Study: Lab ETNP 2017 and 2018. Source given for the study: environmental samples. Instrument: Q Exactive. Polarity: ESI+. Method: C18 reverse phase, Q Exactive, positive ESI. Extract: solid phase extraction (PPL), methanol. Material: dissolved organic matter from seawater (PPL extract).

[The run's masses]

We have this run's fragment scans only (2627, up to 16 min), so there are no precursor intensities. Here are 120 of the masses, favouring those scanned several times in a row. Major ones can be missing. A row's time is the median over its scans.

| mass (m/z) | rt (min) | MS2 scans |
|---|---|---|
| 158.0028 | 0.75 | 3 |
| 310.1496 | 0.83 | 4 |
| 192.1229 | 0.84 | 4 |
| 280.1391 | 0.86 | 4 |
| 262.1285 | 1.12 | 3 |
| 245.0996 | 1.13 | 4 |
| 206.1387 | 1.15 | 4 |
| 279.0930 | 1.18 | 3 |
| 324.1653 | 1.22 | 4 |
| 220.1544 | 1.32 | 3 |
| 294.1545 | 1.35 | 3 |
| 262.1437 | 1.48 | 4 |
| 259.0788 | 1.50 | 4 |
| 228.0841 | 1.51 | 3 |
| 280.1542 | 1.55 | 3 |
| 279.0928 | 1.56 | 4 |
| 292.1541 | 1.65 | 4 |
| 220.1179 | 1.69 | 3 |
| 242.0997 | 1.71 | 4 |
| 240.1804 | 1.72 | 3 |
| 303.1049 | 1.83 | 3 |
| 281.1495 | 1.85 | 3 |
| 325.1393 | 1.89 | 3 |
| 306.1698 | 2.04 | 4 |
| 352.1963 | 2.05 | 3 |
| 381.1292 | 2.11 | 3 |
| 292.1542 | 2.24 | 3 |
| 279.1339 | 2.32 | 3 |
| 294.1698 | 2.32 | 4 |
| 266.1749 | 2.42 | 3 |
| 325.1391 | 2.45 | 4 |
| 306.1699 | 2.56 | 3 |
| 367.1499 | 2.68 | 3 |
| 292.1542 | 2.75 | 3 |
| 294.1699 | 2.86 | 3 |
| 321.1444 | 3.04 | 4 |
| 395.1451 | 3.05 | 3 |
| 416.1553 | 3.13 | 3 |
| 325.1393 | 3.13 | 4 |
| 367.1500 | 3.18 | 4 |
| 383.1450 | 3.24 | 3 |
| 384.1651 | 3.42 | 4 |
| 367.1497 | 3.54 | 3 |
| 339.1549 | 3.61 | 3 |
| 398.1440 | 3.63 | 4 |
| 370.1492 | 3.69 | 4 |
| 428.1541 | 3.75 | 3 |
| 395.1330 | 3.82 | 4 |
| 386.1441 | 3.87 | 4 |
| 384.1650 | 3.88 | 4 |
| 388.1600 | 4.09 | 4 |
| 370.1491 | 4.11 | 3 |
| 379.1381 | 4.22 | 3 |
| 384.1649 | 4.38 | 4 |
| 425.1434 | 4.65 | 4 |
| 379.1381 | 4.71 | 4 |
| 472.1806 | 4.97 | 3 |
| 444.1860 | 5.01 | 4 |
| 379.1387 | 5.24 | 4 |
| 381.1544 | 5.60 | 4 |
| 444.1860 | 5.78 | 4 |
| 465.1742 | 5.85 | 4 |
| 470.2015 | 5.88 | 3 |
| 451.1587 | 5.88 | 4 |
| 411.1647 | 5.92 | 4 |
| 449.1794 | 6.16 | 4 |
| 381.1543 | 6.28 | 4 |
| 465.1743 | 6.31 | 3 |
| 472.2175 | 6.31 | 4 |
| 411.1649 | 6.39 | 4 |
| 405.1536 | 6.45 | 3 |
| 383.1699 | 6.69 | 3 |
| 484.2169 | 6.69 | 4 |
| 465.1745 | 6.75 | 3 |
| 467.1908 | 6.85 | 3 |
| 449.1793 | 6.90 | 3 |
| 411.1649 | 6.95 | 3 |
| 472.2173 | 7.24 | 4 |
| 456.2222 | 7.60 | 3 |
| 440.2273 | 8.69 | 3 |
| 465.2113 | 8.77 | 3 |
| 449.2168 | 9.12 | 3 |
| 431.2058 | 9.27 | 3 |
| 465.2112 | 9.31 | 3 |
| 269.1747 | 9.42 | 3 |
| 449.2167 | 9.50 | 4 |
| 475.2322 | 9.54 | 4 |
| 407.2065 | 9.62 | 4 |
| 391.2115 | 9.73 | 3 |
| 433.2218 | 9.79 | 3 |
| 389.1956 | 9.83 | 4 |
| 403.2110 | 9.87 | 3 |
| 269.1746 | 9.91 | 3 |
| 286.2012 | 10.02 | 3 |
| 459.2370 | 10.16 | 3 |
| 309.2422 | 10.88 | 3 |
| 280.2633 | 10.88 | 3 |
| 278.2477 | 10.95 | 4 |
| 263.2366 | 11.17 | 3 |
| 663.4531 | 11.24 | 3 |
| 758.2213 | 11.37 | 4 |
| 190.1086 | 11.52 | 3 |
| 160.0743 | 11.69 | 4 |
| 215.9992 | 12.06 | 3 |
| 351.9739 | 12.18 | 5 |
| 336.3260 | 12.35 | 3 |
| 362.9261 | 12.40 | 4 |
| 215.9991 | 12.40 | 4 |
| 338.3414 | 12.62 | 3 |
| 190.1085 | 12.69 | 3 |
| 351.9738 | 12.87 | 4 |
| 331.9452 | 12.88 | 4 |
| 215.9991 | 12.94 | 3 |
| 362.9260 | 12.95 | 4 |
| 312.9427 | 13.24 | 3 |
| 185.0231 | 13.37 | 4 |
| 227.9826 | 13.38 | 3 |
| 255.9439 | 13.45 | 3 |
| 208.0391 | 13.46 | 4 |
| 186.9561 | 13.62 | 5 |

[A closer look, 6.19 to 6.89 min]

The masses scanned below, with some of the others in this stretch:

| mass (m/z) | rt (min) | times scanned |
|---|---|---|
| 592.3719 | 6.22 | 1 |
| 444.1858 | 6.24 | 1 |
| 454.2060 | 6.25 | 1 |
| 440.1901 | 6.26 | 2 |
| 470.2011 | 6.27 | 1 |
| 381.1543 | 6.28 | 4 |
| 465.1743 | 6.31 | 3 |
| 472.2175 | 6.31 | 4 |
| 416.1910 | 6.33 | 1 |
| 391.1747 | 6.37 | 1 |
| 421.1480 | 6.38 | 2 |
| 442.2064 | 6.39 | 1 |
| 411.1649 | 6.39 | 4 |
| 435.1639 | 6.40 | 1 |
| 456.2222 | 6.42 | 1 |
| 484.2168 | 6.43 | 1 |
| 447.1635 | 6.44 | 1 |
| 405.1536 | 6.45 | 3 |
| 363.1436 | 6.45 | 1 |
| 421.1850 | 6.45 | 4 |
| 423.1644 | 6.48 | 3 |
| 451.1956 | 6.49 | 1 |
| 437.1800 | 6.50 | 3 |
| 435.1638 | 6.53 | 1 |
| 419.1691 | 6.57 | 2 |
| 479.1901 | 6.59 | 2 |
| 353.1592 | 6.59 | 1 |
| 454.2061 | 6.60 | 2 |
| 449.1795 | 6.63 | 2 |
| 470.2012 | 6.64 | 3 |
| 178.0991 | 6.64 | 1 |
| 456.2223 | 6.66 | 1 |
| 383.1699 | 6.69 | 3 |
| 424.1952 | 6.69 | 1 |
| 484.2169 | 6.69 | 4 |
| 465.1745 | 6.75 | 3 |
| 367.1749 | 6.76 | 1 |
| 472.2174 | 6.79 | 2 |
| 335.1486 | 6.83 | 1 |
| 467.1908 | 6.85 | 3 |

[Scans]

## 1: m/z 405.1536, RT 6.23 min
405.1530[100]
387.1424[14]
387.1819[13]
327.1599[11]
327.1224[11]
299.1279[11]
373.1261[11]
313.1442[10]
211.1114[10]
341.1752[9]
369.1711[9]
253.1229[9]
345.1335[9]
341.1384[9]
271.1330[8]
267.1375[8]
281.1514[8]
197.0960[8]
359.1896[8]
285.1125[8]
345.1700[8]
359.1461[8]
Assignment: Probably not a sample metabolite as such: calcium adduct ion, CaC15H29N2O8+. Confidence 0.69.

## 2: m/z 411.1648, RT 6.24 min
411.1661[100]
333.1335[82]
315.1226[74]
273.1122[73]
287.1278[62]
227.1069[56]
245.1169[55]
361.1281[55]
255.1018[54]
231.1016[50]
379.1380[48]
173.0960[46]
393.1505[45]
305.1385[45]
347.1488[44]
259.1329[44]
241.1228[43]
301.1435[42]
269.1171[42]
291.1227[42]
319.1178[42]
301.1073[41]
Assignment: Composition C20H27O9+; not identified further. Confidence 1.00.
Annotated peaks: 173.0960 C12H13O+; 227.1069 C15H15O2+; 231.1016 C14H15O3+; 241.1228 C16H17O2+; 245.1169 C15H17O3+; 259.1329 C16H19O3+; 269.1171 C17H17O3+; 273.1122 C16H17O4+; 287.1278 C17H19O4+; 291.1227 C16H19O5+; 301.1073 C17H17O5+; 301.1435 C18H21O4+; 305.1385 C17H21O5+; 315.1226 C18H19O5+; 319.1178 C17H19O6+ (loss of C3H8O3); 333.1335 C18H21O6+ (loss of C2H6O3); 347.1488 C19H23O6+ (loss of CH2O2 + H2O); 361.1281 C19H21O7+; 379.1380 C19H23O8+ (loss of CH4O); 411.1661 C20H27O9+ (precursor)

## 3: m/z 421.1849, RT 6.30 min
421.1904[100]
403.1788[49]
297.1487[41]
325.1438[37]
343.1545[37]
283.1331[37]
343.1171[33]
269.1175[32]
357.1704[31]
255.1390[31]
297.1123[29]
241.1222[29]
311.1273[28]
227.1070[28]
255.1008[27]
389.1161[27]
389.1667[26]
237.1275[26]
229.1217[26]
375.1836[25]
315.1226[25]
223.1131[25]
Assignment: C22H29O8+; most likely C22H28O8 as [M+H]+. No structure assigned. Confidence 0.94.
Annotated peaks: 227.1070 C15H15O2+; 229.1217 C15H17O2+; 237.1275 C17H17O+; 241.1222 C16H17O2+; 255.1008 C16H15O3+; 269.1175 C17H17O3+; 283.1331 C18H19O3+; 297.1487 C19H21O3+; 311.1273 C19H19O4+; 315.1226 C18H19O5+; 325.1438 C20H21O4+; 343.1171 C19H19O6+; 343.1545 C20H23O5+ (loss of C2H6O3); 357.1704 C21H25O5+ (loss of CH2O2 + H2O); 421.1904 C22H29O8+ (precursor)

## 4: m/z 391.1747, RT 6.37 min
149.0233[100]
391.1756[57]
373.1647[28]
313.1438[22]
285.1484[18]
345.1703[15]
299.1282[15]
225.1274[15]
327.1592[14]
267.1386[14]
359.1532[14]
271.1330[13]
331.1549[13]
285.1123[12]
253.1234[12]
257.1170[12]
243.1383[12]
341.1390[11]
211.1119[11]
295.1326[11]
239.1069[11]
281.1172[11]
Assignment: Composition C21H27O7+; not identified further. Confidence 1.00.
Annotated peaks: 149.0233 C8H5O3+; 211.1119 C15H15O+; 225.1274 C16H17O+; 239.1069 C16H15O2+; 243.1383 C16H19O2+; 257.1170 C16H17O3+; 267.1386 C18H19O2+; 271.1330 C17H19O3+; 281.1172 C18H17O3+; 285.1123 C17H17O4+; 285.1484 C18H21O3+; 295.1326 C19H19O3+; 299.1282 C18H19O4+ (loss of C3H8O3); 313.1438 C19H21O4+ (loss of C2H6O3); 327.1592 C20H23O4+ (loss of CH2O2 + H2O); 331.1549 C19H23O5+ (loss of C2H4O2); 341.1390 C20H21O5+; 345.1703 C20H25O5+ (loss of CH2O2); 373.1647 C21H25O6+ (loss of H2O); 391.1756 C21H27O7+ (precursor)

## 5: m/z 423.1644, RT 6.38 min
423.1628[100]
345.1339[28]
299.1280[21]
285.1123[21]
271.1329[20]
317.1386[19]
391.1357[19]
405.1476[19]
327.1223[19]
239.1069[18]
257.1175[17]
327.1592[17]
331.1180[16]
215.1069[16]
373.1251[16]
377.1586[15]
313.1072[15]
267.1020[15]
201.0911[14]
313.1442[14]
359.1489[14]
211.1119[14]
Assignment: Composition C21H27O9+; not identified further. Confidence 1.00.
Annotated peaks: 201.0911 C13H13O2+; 211.1119 C15H15O+; 215.1069 C14H15O2+; 239.1069 C16H15O2+; 257.1175 C16H17O3+; 271.1329 C17H19O3+; 285.1123 C17H17O4+; 299.1280 C18H19O4+; 313.1072 C18H17O5+; 313.1442 C19H21O4+; 317.1386 C18H21O5+; 327.1223 C19H19O5+; 327.1592 C20H23O4+ (loss of CH4O5); 331.1180 C18H19O6+ (loss of C3H8O3); 345.1339 C19H21O6+ (loss of C2H6O3); 359.1489 C20H23O6+ (loss of CH2O2 + H2O); 377.1586 C20H25O7+ (loss of CH2O2); 423.1628 C21H27O9+ (precursor)

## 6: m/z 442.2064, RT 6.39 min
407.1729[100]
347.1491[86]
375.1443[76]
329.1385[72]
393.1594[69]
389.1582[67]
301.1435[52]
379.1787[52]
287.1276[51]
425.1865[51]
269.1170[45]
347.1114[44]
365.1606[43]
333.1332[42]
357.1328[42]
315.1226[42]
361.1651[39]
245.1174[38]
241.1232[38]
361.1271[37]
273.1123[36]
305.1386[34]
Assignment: C21H32NO9+; most likely C21H28O9 as [M+NH4]+. No structure assigned. Confidence 0.98.
Annotated peaks: 241.1232 C16H17O2+; 245.1174 C15H17O3+; 301.1435 C18H21O4+; 305.1386 C17H21O5+; 315.1226 C18H19O5+; 329.1385 C19H21O5+; 333.1332 C18H21O6+; 347.1491 C19H23O6+; 357.1328 C20H21O6+; 361.1271 C19H21O7+; 361.1651 C20H25O6+; 365.1606 C19H25O7+ (loss of C2H7NO2); 375.1443 C20H23O7+; 389.1582 C21H25O7+ (loss of 2 H2O + NH3)

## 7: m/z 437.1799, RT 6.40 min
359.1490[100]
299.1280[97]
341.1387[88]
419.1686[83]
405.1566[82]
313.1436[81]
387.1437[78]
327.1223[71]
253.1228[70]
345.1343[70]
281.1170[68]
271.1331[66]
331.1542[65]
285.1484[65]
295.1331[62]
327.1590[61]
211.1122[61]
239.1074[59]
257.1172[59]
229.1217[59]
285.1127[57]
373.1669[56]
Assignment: C22H29O9+; most likely C22H28O9 as [M+H]+. No structure assigned. Confidence 0.88.
Annotated peaks: 211.1122 C15H15O+; 229.1217 C15H17O2+; 239.1074 C16H15O2+; 253.1228 C17H17O2+; 257.1172 C16H17O3+; 271.1331 C17H19O3+; 285.1127 C17H17O4+; 285.1484 C18H21O3+; 295.1331 C19H19O3+; 299.1280 C18H19O4+; 313.1436 C19H21O4+; 327.1223 C19H19O5+; 327.1590 C20H23O4+; 331.1542 C19H23O5+; 341.1387 C20H21O5+; 345.1343 C19H21O6+ (loss of C3H8O3); 359.1490 C20H23O6+ (loss of C2H6O3); 387.1437 C21H23O7+

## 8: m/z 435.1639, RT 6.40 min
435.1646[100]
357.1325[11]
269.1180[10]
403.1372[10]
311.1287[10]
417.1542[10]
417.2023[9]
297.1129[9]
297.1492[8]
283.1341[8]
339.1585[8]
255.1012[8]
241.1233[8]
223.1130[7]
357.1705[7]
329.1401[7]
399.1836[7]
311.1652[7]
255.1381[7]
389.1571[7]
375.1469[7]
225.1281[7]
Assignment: Reads as metal adduct ion. Confidence 0.58.

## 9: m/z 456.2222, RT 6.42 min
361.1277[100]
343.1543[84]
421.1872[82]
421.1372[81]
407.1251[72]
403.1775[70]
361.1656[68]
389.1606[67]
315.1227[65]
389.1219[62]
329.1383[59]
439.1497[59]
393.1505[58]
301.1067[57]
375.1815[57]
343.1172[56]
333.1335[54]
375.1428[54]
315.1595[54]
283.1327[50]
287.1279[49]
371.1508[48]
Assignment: C22H34NO9+; most likely C22H30O9 as [M+NH4]+. No structure assigned.

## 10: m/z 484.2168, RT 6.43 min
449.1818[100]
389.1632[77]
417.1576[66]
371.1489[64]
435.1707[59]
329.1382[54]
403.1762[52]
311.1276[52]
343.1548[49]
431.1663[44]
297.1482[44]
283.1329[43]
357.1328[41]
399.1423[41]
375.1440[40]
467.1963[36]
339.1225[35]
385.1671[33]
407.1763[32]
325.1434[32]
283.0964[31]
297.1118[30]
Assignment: Composition C23H34NO10+; not identified further.

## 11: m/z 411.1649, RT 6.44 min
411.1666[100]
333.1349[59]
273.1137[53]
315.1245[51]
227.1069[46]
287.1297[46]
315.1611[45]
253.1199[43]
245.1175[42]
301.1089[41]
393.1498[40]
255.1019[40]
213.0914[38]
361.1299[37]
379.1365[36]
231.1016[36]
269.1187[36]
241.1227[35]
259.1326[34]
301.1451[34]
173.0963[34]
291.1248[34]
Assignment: Composition C20H27O9+; not identified further. A better scan would help confirm this.

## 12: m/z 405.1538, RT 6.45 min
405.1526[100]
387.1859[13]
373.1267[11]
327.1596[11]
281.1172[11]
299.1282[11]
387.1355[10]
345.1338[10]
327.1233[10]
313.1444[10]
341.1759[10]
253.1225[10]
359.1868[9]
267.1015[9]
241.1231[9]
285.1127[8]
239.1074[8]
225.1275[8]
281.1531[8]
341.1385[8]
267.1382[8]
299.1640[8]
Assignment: Best ion formula, uncertain: C21H25O8+. This ion alone may not settle the call. Confidence 0.84.
Annotated peaks: 225.1275 C16H17O+; 239.1074 C16H15O2+; 241.1231 C16H17O2+; 253.1225 C17H17O2+; 267.1015 C17H15O3+; 267.1382 C18H19O2+; 281.1172 C18H17O3+; 281.1531 C19H21O2+; 285.1127 C17H17O4+; 299.1282 C18H19O4+; 299.1640 C19H23O3+; 313.1444 C19H21O4+ (loss of C2H4O4); 327.1233 C19H19O5+ (loss of C2H6O3); 327.1596 C20H23O4+ (loss of CH2O4); 341.1385 C20H21O5+ (loss of CH2O2 + H2O); 345.1338 C19H21O6+ (loss of C2H4O2); 405.1526 C21H25O8+ (precursor)

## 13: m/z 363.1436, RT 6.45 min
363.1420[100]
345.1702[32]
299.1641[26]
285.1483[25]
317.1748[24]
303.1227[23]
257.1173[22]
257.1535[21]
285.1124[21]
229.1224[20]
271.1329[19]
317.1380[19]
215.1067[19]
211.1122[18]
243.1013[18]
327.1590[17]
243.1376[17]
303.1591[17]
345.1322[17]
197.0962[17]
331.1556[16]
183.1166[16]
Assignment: C19H23O7+; most likely C19H22O7 as [M+H]+. No structure assigned. Confidence 0.88.
Annotated peaks: 183.1166 C14H15+; 197.0962 C14H13O+; 211.1122 C15H15O+; 215.1067 C14H15O2+; 229.1224 C15H17O2+; 243.1013 C15H15O3+; 243.1376 C16H19O2+; 257.1173 C16H17O3+; 257.1535 C17H21O2+; 271.1329 C17H19O3+ (loss of C2H4O4); 285.1124 C17H17O4+ (loss of C2H6O3); 285.1483 C18H21O3+ (loss of CH2O4); 303.1227 C17H19O5+ (loss of C2H4O2); 317.1380 C18H21O5+ (loss of CH2O2); 345.1322 C19H21O6+ (loss of H2O); 363.1420 C19H23O7+ (precursor)

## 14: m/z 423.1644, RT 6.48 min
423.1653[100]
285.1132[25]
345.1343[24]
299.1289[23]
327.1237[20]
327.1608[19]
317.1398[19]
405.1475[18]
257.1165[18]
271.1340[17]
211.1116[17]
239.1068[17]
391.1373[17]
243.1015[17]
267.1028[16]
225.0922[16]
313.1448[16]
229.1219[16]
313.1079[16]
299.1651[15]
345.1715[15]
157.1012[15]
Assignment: C21H27O9+; most likely C21H26O9 as [M+H]+. No structure assigned. Confidence 0.89.
Annotated peaks: 157.1012 C12H13+; 211.1116 C15H15O+; 229.1219 C15H17O2+; 239.1068 C16H15O2+; 243.1015 C15H15O3+; 257.1165 C16H17O3+; 299.1651 C19H23O3+; 313.1079 C18H17O5+; 327.1237 C19H19O5+; 345.1343 C19H21O6+ (loss of C2H6O3); 423.1653 C21H27O9+ (precursor)

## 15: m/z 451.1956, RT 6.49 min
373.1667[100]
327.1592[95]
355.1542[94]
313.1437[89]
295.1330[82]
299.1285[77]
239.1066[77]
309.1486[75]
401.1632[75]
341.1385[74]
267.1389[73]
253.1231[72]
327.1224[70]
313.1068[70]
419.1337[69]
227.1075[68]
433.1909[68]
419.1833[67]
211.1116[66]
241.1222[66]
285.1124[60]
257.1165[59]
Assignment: Composition C23H31O9+; not identified further. Confidence 0.99.
Annotated peaks: 211.1116 C15H15O+; 227.1075 C15H15O2+; 239.1066 C16H15O2+; 241.1222 C16H17O2+; 253.1231 C17H17O2+; 257.1165 C16H17O3+; 267.1389 C18H19O2+; 285.1124 C17H17O4+; 299.1285 C18H19O4+; 309.1486 C20H21O3+; 313.1437 C19H21O4+; 327.1592 C20H23O4+; 341.1385 C20H21O5+; 355.1542 C21H23O5+

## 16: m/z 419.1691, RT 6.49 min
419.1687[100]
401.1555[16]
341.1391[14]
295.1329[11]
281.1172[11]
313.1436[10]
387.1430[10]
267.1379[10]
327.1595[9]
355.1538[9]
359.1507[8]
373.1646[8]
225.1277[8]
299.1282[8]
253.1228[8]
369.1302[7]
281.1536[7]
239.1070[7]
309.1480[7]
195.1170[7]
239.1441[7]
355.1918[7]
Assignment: Best ion formula, uncertain: C22H27O8+. A better scan would help confirm this. Confidence 0.90.
Annotated peaks: 195.1170 C15H15+; 225.1277 C16H17O+; 239.1070 C16H15O2+; 253.1228 C17H17O2+; 267.1379 C18H19O2+; 281.1172 C18H17O3+; 281.1536 C19H21O2+; 295.1329 C19H19O3+; 299.1282 C18H19O4+; 309.1480 C20H21O3+; 313.1436 C19H21O4+; 327.1595 C20H23O4+ (loss of C2H4O4); 341.1391 C20H21O5+ (loss of C2H6O3); 355.1538 C21H23O5+ (loss of CH2O2 + H2O); 373.1646 C21H25O6+ (loss of CH2O2); 387.1430 C21H23O7+ (loss of CH4O); 419.1687 C22H27O8+ (precursor)

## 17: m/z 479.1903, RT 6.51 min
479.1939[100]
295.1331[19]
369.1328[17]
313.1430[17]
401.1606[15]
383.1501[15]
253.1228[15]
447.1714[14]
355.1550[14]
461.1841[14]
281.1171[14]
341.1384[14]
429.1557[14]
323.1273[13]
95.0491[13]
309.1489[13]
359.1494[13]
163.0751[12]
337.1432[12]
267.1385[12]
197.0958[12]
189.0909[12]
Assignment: Best ion formula, uncertain: C24H31O10+. Confidence 0.81.
Annotated peaks: 95.0491 C6H7O+; 163.0751 C10H11O2+; 189.0909 C12H13O2+; 197.0958 C14H13O+; 253.1228 C17H17O2+; 267.1385 C18H19O2+; 281.1171 C18H17O3+; 295.1331 C19H19O3+; 309.1489 C20H21O3+; 313.1430 C19H21O4+; 337.1432 C21H21O4+; 341.1384 C20H21O5+; 355.1550 C21H23O5+; 359.1494 C20H23O6+; 369.1328 C21H21O6+; 383.1501 C22H23O6+; 401.1606 C22H25O7+ (loss of C2H6O3); 429.1557 C23H25O8+; 479.1939 C24H31O10+ (precursor)

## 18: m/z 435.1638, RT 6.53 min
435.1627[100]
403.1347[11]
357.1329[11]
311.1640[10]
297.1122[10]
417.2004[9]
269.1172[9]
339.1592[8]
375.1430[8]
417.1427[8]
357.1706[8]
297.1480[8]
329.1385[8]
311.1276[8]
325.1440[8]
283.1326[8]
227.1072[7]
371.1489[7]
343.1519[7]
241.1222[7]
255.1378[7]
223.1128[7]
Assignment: Best ion formula, uncertain: C22H27O9+. A better scan would help confirm this. Confidence 0.83.
Annotated peaks: 227.1072 C15H15O2+; 241.1222 C16H17O2+; 255.1378 C17H19O2+; 269.1172 C17H17O3+; 283.1326 C18H19O3+; 297.1122 C18H17O4+; 297.1480 C19H21O3+; 311.1276 C19H19O4+; 311.1640 C20H23O3+; 325.1440 C20H21O4+; 329.1385 C19H21O5+; 339.1592 C21H23O4+ (loss of CH4O5); 357.1329 C20H21O6+ (loss of C2H6O3); 357.1706 C21H25O5+ (loss of CH2O4); 371.1489 C21H23O6+ (loss of CH2O2 + H2O); 375.1430 C20H23O7+ (loss of C2H4O2); 435.1627 C22H27O9+ (precursor)

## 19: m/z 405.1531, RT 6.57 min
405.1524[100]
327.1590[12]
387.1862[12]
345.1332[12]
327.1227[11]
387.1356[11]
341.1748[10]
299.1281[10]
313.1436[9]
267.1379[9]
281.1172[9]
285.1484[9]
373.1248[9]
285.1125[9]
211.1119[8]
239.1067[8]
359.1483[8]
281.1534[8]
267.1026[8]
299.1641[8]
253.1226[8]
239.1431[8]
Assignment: Best ion formula, uncertain: C21H25O8+. May be an in-source fragment. Confidence 0.88.
Annotated peaks: 211.1119 C15H15O+; 239.1067 C16H15O2+; 239.1431 C17H19O+; 253.1226 C17H17O2+; 267.1026 C17H15O3+; 267.1379 C18H19O2+; 281.1172 C18H17O3+; 281.1534 C19H21O2+; 285.1125 C17H17O4+; 285.1484 C18H21O3+; 299.1281 C18H19O4+; 299.1641 C19H23O3+; 313.1436 C19H21O4+ (loss of C2H4O4); 327.1227 C19H19O5+ (loss of C2H6O3); 327.1590 C20H23O4+ (loss of CH2O4); 345.1332 C19H21O6+ (loss of C2H4O2); 359.1483 C20H23O6+ (loss of CH2O2); 405.1524 C21H25O8+ (precursor)

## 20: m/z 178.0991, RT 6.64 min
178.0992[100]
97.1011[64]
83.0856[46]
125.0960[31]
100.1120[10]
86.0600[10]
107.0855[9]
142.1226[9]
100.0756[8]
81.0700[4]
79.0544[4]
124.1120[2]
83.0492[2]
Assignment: Tentatively 8-chlorooctanamide, NC(=O)CCCCCCCCl (C8H16ClNO, [M+H]+). Confidence 0.64. Likely class: Fatty Acyls.
Annotated peaks: 79.0544 C6H7+; 81.0700 C6H9+; 83.0856 C6H11+ (loss of C2H6ClNO); 86.0600 C4H8NO+ (loss of C4H9Cl); 97.1011 C7H13+ (loss of CH4ClNO); 100.0756 C5H10NO+ (loss of C3H7Cl); 100.1120 C6H14N+ (loss of C2H3ClO); 142.1226 C8H16NO+ (loss of HCl); 178.0992 C8H17ClNO+ (precursor)
Ranked candidates for C8H16ClNO [M+H]+: 8-chlorooctanamide, NC(=O)CCCCCCCCl, p=0.64; something else, p=0.36

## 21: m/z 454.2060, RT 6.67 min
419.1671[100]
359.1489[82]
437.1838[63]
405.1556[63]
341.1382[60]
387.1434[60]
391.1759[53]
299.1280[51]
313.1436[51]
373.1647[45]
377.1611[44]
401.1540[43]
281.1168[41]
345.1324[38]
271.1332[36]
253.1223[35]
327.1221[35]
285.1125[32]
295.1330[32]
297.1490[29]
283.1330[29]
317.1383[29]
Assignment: C22H32NO9+; most likely C22H28O9 as [M+NH4]+. No structure assigned. Confidence 0.97.
Annotated peaks: 271.1332 C17H19O3+; 295.1330 C19H19O3+; 297.1490 C19H21O3+; 313.1436 C19H21O4+; 317.1383 C18H21O5+; 327.1221 C19H19O5+; 341.1382 C20H21O5+; 345.1324 C19H21O6+; 359.1489 C20H23O6+; 373.1647 C21H25O6+; 387.1434 C21H23O7+; 391.1759 C21H27O7+ (loss of CH5NO2); 405.1556 C21H25O8+

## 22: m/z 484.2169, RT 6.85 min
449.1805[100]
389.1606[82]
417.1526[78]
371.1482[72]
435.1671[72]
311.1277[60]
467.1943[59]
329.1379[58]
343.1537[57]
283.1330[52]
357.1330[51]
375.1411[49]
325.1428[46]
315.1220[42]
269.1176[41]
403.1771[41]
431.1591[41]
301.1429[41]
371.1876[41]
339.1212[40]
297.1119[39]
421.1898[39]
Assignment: C23H34NO10+; most likely C23H30O10 as [M+NH4]+. No structure assigned.

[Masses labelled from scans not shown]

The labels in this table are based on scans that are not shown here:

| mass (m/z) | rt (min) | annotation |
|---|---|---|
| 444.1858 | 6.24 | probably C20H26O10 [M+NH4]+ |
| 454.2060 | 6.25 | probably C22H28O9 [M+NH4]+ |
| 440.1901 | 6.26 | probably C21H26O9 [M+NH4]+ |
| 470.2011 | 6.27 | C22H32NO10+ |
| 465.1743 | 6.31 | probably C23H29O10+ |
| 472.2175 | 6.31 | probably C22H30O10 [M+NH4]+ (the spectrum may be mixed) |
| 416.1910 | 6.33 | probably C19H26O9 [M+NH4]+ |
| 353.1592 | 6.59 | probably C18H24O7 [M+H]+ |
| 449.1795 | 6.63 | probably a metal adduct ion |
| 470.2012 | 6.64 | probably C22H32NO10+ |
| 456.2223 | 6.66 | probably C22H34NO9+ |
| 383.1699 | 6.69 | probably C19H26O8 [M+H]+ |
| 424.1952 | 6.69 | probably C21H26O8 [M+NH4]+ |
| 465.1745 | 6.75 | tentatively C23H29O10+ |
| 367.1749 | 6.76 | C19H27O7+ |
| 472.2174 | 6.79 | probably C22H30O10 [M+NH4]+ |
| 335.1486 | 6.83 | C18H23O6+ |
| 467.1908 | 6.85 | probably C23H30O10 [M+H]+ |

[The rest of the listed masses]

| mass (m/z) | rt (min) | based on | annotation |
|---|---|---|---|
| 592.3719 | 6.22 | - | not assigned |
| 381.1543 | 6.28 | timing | probably [M+H-H2O]+ of the molecule that gives 416.1910 (C19H26O9) |
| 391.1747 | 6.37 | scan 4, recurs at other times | C21H27O7+ (perhaps background, or a peak's tail) |
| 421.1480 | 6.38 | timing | probably [M+Na]+ of the molecule that gives 416.1910 (C19H26O9) |
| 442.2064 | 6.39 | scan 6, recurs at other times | probably C21H28O9 [M+NH4]+ (perhaps background, or a peak's tail) |
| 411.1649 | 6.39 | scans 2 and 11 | C20H27O9+ |
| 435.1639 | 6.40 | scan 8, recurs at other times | probably a metal adduct ion (perhaps background, or a peak's tail) |
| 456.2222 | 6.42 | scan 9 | probably C22H30O9 [M+NH4]+ |
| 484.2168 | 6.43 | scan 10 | probably C23H34NO10+ |
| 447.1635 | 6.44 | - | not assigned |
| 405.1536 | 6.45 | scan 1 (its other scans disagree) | probably a calcium adduct ion |
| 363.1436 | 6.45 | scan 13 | probably C19H22O7 [M+H]+ |
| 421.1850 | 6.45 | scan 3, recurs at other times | probably C22H28O8 [M+H]+ (perhaps background, or a peak's tail) |
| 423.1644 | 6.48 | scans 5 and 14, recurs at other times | probably C21H26O9 [M+H]+ (perhaps background, or a peak's tail) |
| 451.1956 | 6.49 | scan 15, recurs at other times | C23H31O9+ (perhaps background, or a peak's tail) |
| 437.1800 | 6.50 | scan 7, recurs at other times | probably C22H28O9 [M+H]+ (perhaps background, or a peak's tail) |
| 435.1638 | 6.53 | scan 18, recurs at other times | tentatively C22H27O9+ (perhaps background, or a peak's tail) |
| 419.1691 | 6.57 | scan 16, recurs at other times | tentatively C22H27O8+ (perhaps background, or a peak's tail) |
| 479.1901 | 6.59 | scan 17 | tentatively C24H31O10+ |
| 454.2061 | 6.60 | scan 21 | probably C22H28O9 [M+NH4]+ |
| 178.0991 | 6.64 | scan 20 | tentatively 8-chlorooctanamide, C8H16ClNO [M+H]+ |
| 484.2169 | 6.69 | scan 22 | probably C23H30O10 [M+NH4]+ |

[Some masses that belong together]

- At 6.33 min, 3 masses probably come from one molecule, C19H26O9: 416.1910 [M+NH4]+, 421.1480 [M+Na]+ and 381.1543 [M+H-H2O]+.